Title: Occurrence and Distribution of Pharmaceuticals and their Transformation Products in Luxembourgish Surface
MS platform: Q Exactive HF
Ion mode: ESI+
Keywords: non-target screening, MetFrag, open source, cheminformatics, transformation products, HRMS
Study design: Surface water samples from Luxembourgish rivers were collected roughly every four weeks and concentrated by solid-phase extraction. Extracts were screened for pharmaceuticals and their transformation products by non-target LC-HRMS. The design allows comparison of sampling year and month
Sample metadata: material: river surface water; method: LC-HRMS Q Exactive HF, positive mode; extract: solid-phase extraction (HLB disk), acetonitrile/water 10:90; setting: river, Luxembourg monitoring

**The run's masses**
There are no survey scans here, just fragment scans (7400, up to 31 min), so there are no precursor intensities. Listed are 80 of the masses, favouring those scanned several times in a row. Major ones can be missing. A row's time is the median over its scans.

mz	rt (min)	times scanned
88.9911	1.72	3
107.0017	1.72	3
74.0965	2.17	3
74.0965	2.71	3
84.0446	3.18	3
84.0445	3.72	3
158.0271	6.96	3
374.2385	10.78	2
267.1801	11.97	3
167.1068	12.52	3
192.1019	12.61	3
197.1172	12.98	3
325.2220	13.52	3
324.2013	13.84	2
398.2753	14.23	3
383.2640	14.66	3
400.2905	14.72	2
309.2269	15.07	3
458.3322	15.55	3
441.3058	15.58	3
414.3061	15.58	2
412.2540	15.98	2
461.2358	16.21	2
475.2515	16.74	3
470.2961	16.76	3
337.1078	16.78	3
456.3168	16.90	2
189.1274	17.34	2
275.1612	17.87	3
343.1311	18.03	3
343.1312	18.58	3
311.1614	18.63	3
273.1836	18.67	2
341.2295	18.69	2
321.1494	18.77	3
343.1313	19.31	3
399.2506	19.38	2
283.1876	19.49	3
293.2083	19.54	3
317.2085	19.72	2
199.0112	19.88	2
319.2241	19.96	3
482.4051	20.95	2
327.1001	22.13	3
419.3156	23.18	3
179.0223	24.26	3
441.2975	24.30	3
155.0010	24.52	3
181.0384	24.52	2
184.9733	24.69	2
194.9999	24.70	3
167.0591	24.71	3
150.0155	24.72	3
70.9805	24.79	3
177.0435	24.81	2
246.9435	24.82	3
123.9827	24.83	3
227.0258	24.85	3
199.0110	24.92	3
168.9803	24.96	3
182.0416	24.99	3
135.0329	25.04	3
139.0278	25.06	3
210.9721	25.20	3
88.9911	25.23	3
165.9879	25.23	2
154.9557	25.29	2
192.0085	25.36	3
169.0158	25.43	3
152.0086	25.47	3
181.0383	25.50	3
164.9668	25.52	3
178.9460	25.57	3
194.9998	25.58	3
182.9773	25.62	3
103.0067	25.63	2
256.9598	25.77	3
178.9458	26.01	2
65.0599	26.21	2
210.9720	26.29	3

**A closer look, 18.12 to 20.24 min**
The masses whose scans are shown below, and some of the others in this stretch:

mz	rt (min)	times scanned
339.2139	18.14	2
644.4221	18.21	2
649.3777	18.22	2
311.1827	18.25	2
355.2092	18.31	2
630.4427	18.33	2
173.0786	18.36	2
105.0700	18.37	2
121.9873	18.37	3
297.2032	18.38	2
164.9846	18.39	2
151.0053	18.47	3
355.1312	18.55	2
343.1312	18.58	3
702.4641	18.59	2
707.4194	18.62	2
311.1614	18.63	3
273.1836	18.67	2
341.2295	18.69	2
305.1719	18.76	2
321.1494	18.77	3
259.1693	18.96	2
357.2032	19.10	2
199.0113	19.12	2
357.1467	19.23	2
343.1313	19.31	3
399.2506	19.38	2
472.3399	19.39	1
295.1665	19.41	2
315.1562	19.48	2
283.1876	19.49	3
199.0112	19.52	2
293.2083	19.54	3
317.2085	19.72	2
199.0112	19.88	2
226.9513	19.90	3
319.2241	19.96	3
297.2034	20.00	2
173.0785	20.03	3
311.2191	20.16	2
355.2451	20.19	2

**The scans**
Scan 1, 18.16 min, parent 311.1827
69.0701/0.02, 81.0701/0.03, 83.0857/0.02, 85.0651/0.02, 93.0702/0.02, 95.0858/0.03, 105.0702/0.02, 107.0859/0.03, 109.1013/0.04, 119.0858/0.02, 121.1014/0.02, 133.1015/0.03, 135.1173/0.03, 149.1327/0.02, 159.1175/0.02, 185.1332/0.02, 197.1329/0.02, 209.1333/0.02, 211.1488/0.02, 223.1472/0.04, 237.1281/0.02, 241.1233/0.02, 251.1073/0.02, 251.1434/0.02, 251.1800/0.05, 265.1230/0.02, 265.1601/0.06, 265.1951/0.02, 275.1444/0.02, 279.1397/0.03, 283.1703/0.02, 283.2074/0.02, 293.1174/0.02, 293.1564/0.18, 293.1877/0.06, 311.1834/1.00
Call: Small ions: 159.1175 C12H15+, 149.1327 C11H17+, 135.1173 C10H15+, 133.1015 C10H13+, 121.1014 C9H13+, 119.0858 C9H11+, 109.1013 C8H13+, 107.0859 C8H11+, 105.0702 C8H9+, 95.0858 C7H11+, 93.0702 C7H9+, 85.0651 C5H9O+, 83.0857 C6H11+, 81.0701 C6H9+, 69.0701 C5H9+. No formula scored well. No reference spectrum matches.

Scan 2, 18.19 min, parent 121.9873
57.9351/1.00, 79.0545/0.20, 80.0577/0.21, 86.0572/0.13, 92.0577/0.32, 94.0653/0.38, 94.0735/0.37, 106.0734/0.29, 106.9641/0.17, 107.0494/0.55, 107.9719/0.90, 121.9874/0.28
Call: Likely inorganic or metal-containing ion. This scan alone may not settle the call. (p = 0.78)

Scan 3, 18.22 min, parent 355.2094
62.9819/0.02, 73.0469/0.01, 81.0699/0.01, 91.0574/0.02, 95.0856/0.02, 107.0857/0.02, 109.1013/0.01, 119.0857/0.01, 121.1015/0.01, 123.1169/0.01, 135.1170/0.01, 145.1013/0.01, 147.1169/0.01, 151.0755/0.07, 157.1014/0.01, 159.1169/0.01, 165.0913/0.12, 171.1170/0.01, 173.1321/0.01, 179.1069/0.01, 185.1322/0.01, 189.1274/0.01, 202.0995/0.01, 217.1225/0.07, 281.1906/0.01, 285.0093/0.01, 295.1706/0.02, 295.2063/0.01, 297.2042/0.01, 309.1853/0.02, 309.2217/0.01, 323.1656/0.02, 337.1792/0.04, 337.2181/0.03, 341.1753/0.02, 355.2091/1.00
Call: Small ions: 173.1321 C13H17+, 171.1170 C13H15+, 159.1169 C12H15+, 157.1014 C12H13+, 147.1169 C11H15+, 145.1013 C11H13+, 135.1170 C10H15+, 123.1169 C9H15+, 121.1015 C9H13+, 119.0857 C9H11+, 109.1013 C8H13+, 107.0857 C8H11+, 95.0856 C7H11+, 81.0699 C6H9+. No formula scored well. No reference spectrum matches.

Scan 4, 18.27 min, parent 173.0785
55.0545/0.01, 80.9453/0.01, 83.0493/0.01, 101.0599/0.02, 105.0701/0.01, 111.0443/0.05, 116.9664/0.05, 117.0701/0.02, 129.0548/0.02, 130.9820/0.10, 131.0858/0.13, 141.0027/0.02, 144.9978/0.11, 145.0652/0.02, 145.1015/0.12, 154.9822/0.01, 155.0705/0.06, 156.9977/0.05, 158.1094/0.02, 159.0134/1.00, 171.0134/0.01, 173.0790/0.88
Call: Best ion formula, uncertain: C6H14NaO4+. Another ion of the same compound would help confirm this.

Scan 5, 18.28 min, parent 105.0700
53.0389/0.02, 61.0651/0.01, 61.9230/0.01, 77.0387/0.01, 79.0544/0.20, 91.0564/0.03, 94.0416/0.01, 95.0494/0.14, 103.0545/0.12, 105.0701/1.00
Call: Ion formula C8H9+; adduct and structure open.

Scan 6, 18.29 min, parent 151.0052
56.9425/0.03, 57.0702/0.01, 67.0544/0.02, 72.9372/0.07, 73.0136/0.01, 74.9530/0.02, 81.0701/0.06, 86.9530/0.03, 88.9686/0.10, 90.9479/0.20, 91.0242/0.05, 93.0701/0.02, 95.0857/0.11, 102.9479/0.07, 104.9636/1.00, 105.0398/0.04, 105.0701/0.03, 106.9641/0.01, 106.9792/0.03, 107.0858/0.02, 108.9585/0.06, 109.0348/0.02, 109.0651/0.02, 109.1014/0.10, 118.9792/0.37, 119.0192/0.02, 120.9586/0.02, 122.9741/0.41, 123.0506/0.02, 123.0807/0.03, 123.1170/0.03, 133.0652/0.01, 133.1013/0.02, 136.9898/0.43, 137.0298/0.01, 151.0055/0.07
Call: Likely inorganic or metal-containing ion. (p = 0.80)

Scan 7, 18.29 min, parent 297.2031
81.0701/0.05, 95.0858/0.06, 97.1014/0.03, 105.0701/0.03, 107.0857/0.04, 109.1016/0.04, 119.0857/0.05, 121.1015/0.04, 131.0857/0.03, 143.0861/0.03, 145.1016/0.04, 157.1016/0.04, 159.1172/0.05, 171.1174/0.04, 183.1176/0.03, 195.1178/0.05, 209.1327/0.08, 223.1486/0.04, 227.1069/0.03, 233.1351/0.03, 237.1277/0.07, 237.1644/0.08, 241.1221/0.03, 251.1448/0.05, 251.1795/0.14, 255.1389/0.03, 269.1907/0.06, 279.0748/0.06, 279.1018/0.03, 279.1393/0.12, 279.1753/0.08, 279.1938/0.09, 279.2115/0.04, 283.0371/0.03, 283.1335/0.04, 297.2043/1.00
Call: Mass differences fit H2O to 279.1938. Small ions: 97.1014 C7H13+, 95.0858 C7H11+, 81.0701 C6H9+. No formula scored well. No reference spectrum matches.

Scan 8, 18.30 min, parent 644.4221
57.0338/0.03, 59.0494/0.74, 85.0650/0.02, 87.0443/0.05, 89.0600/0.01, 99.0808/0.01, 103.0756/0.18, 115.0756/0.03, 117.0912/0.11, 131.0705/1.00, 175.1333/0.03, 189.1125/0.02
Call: Likely formula C30H58O13 ([M+NH4]+, ion C30H62NO13+). (p = 0.89).
Fragment ions: m/z 59.0494 C3H7O+; m/z 87.0443 C4H7O2+; m/z 103.0756 C5H11O2+; m/z 117.0912 C6H13O2+; m/z 131.0705 C6H11O3+

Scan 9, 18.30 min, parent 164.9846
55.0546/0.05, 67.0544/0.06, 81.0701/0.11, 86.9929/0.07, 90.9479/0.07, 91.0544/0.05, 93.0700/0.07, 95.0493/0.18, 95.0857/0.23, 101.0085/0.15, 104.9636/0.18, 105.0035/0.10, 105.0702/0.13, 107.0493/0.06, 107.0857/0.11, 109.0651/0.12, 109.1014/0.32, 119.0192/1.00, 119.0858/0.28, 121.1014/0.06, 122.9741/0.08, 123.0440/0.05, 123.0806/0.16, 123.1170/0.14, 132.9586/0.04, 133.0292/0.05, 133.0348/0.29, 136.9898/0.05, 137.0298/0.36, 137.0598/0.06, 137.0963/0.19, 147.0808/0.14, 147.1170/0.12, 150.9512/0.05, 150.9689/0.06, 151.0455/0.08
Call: Mass differences fit C2H4O2 to 104.9636. No formula scored well. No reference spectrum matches.

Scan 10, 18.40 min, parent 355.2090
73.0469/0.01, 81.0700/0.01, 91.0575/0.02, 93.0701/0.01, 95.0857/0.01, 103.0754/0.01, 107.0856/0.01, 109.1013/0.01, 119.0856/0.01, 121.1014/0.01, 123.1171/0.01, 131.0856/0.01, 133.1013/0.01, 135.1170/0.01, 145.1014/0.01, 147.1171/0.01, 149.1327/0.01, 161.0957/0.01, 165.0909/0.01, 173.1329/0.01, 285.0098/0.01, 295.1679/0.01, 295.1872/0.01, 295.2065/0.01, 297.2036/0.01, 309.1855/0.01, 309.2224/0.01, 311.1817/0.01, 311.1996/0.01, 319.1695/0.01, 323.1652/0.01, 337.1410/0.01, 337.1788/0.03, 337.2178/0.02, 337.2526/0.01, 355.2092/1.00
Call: Mass differences fit C2H4O2 to 295.1872. Small ions: 173.1329 C13H17+, 149.1327 C11H17+, 147.1171 C11H15+, 145.1014 C11H13+, 135.1170 C10H15+, 133.1013 C10H13+, 131.0856 C10H11+, 123.1171 C9H15+, 121.1014 C9H13+, 119.0856 C9H11+, 109.1013 C8H13+, 107.0856 C8H11+, 103.0754 C5H11O2+, 95.0857 C7H11+, 93.0701 C7H9+, 81.0700 C6H9+. No formula scored well. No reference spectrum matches.

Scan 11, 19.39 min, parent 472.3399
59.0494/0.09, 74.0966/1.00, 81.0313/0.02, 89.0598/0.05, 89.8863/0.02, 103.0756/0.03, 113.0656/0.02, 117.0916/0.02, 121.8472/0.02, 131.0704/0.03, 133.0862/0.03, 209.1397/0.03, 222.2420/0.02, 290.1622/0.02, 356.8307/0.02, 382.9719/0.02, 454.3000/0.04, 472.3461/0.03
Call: Small ions: 74.0966 C4H12N+, 59.0494 C3H7O+. No formula scored well. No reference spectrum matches.

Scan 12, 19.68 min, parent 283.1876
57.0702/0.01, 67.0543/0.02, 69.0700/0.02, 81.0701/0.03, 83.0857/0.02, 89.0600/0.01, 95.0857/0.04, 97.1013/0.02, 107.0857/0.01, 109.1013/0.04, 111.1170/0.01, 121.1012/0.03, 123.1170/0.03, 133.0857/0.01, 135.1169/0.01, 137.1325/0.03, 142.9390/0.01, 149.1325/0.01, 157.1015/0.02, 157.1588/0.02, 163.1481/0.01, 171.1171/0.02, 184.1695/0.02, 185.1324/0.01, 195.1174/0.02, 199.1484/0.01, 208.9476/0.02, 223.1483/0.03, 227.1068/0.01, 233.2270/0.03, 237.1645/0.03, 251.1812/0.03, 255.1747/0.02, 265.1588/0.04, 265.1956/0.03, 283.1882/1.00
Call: Best ion formula, uncertain: C14H28NaO4+. The call may need more than this one scan. (p = 0.62).
Fragment ions: m/z 57.0702 C4H9+; m/z 67.0543 C5H7+; m/z 69.0700 C5H9+; m/z 81.0701 C6H9+; m/z 83.0857 C6H11+; m/z 95.0857 C7H11+; m/z 97.1013 C7H13+; m/z 107.0857 C8H11+; m/z 109.1013 C8H13+; m/z 111.1170 C8H15+; m/z 121.1012 C9H13+; m/z 123.1170 C9H15+; m/z 135.1169 C10H15+; m/z 137.1325 C10H17+; m/z 149.1325 C11H17+; m/z 157.1588 C10H21O+; m/z 163.1481 C12H19+; m/z 283.1882 C14H28NaO4+ precursor

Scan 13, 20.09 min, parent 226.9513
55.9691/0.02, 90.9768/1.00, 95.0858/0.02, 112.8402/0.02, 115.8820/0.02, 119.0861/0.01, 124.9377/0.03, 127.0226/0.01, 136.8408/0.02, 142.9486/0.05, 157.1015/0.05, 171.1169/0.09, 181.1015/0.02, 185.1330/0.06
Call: Likely salt cluster ion. (p = 0.97)

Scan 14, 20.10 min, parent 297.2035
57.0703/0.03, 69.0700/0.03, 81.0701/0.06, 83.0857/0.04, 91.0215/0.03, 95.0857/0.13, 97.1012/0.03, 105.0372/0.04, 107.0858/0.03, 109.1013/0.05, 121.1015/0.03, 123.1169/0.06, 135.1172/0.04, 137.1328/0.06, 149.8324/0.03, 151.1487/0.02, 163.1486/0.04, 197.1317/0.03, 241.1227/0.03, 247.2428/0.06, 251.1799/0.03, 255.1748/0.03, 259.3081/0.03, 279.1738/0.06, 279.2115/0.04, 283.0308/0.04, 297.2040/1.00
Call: Small ions: 97.1012 C7H13+, 95.0857 C7H11+, 83.0857 C6H11+, 81.0701 C6H9+, 69.0700 C5H9+, 57.0703 C4H9+. No formula scored well. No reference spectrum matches.

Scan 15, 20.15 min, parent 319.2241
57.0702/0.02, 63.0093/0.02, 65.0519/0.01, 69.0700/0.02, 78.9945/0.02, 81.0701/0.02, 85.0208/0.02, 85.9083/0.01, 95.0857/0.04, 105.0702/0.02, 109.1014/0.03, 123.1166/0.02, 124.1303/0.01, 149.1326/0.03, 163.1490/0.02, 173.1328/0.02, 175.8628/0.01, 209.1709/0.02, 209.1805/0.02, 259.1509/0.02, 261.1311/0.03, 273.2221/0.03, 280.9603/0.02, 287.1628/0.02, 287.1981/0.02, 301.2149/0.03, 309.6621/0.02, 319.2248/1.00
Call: Best ion formula, uncertain: C18H32NaO3+. This scan alone may not settle the call.

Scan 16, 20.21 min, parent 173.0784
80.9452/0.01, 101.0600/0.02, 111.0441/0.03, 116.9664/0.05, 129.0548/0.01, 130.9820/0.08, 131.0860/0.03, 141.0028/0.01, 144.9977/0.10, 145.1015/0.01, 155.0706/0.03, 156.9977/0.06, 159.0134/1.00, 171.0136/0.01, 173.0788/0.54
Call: Best ion formula, uncertain: C6H14NaO4+. Another ion of the same compound would help confirm this. Much of the strong signal is not assigned to this ion.

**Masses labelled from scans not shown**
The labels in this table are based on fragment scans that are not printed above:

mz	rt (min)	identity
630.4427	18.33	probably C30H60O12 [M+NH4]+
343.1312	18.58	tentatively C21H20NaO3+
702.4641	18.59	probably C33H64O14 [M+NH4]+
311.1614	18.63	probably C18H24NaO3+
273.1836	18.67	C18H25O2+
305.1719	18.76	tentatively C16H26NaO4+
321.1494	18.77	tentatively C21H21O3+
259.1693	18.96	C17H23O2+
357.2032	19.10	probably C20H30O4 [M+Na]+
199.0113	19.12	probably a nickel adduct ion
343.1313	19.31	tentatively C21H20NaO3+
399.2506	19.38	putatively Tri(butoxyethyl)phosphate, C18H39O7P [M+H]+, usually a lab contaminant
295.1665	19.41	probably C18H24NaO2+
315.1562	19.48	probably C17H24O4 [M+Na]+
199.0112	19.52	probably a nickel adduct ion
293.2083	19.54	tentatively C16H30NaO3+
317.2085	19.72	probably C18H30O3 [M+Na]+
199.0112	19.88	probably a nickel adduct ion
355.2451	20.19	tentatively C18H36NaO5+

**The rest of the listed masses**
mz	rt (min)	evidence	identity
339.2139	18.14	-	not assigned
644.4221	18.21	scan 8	probably C30H58O13 [M+NH4]+
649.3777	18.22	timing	probably [M+Na]+ of the molecule that gives 644.4221 (C30H58O13)
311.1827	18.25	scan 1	not assigned
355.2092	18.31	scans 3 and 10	not assigned
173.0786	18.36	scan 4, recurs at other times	tentatively C6H14NaO4+ (perhaps background, or a peak's tail)
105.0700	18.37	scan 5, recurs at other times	probably C8H9+ (perhaps background, or a peak's tail)
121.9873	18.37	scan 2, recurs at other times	probably an inorganic or metal-containing ion (perhaps background, or a peak's tail)
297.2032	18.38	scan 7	not assigned
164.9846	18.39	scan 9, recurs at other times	not assigned (perhaps background, or a peak's tail)
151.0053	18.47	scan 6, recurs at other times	probably an inorganic or metal-containing ion (perhaps background, or a peak's tail)
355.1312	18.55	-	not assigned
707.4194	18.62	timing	probably [M+Na]+ of the molecule that gives 702.4641 (C33H64O14)
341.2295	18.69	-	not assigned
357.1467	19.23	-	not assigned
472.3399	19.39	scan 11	not assigned
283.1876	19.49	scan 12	tentatively C14H28NaO4+
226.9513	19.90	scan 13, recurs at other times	probably a salt cluster ion (perhaps background, or a peak's tail)
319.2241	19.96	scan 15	tentatively C18H32NaO3+
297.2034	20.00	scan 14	not assigned
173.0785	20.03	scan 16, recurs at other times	tentatively C6H14NaO4+ (the spectrum may be mixed) (perhaps background, or a peak's tail)
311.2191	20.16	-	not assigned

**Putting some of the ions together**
- At 18.21 min, 2 masses probably come from one molecule, C30H58O13: 644.4221 [M+NH4]+ and 649.3777 [M+Na]+.
- At 18.59 min, 2 masses probably come from one molecule, C33H64O14: 702.4641 [M+NH4]+ and 707.4194 [M+Na]+.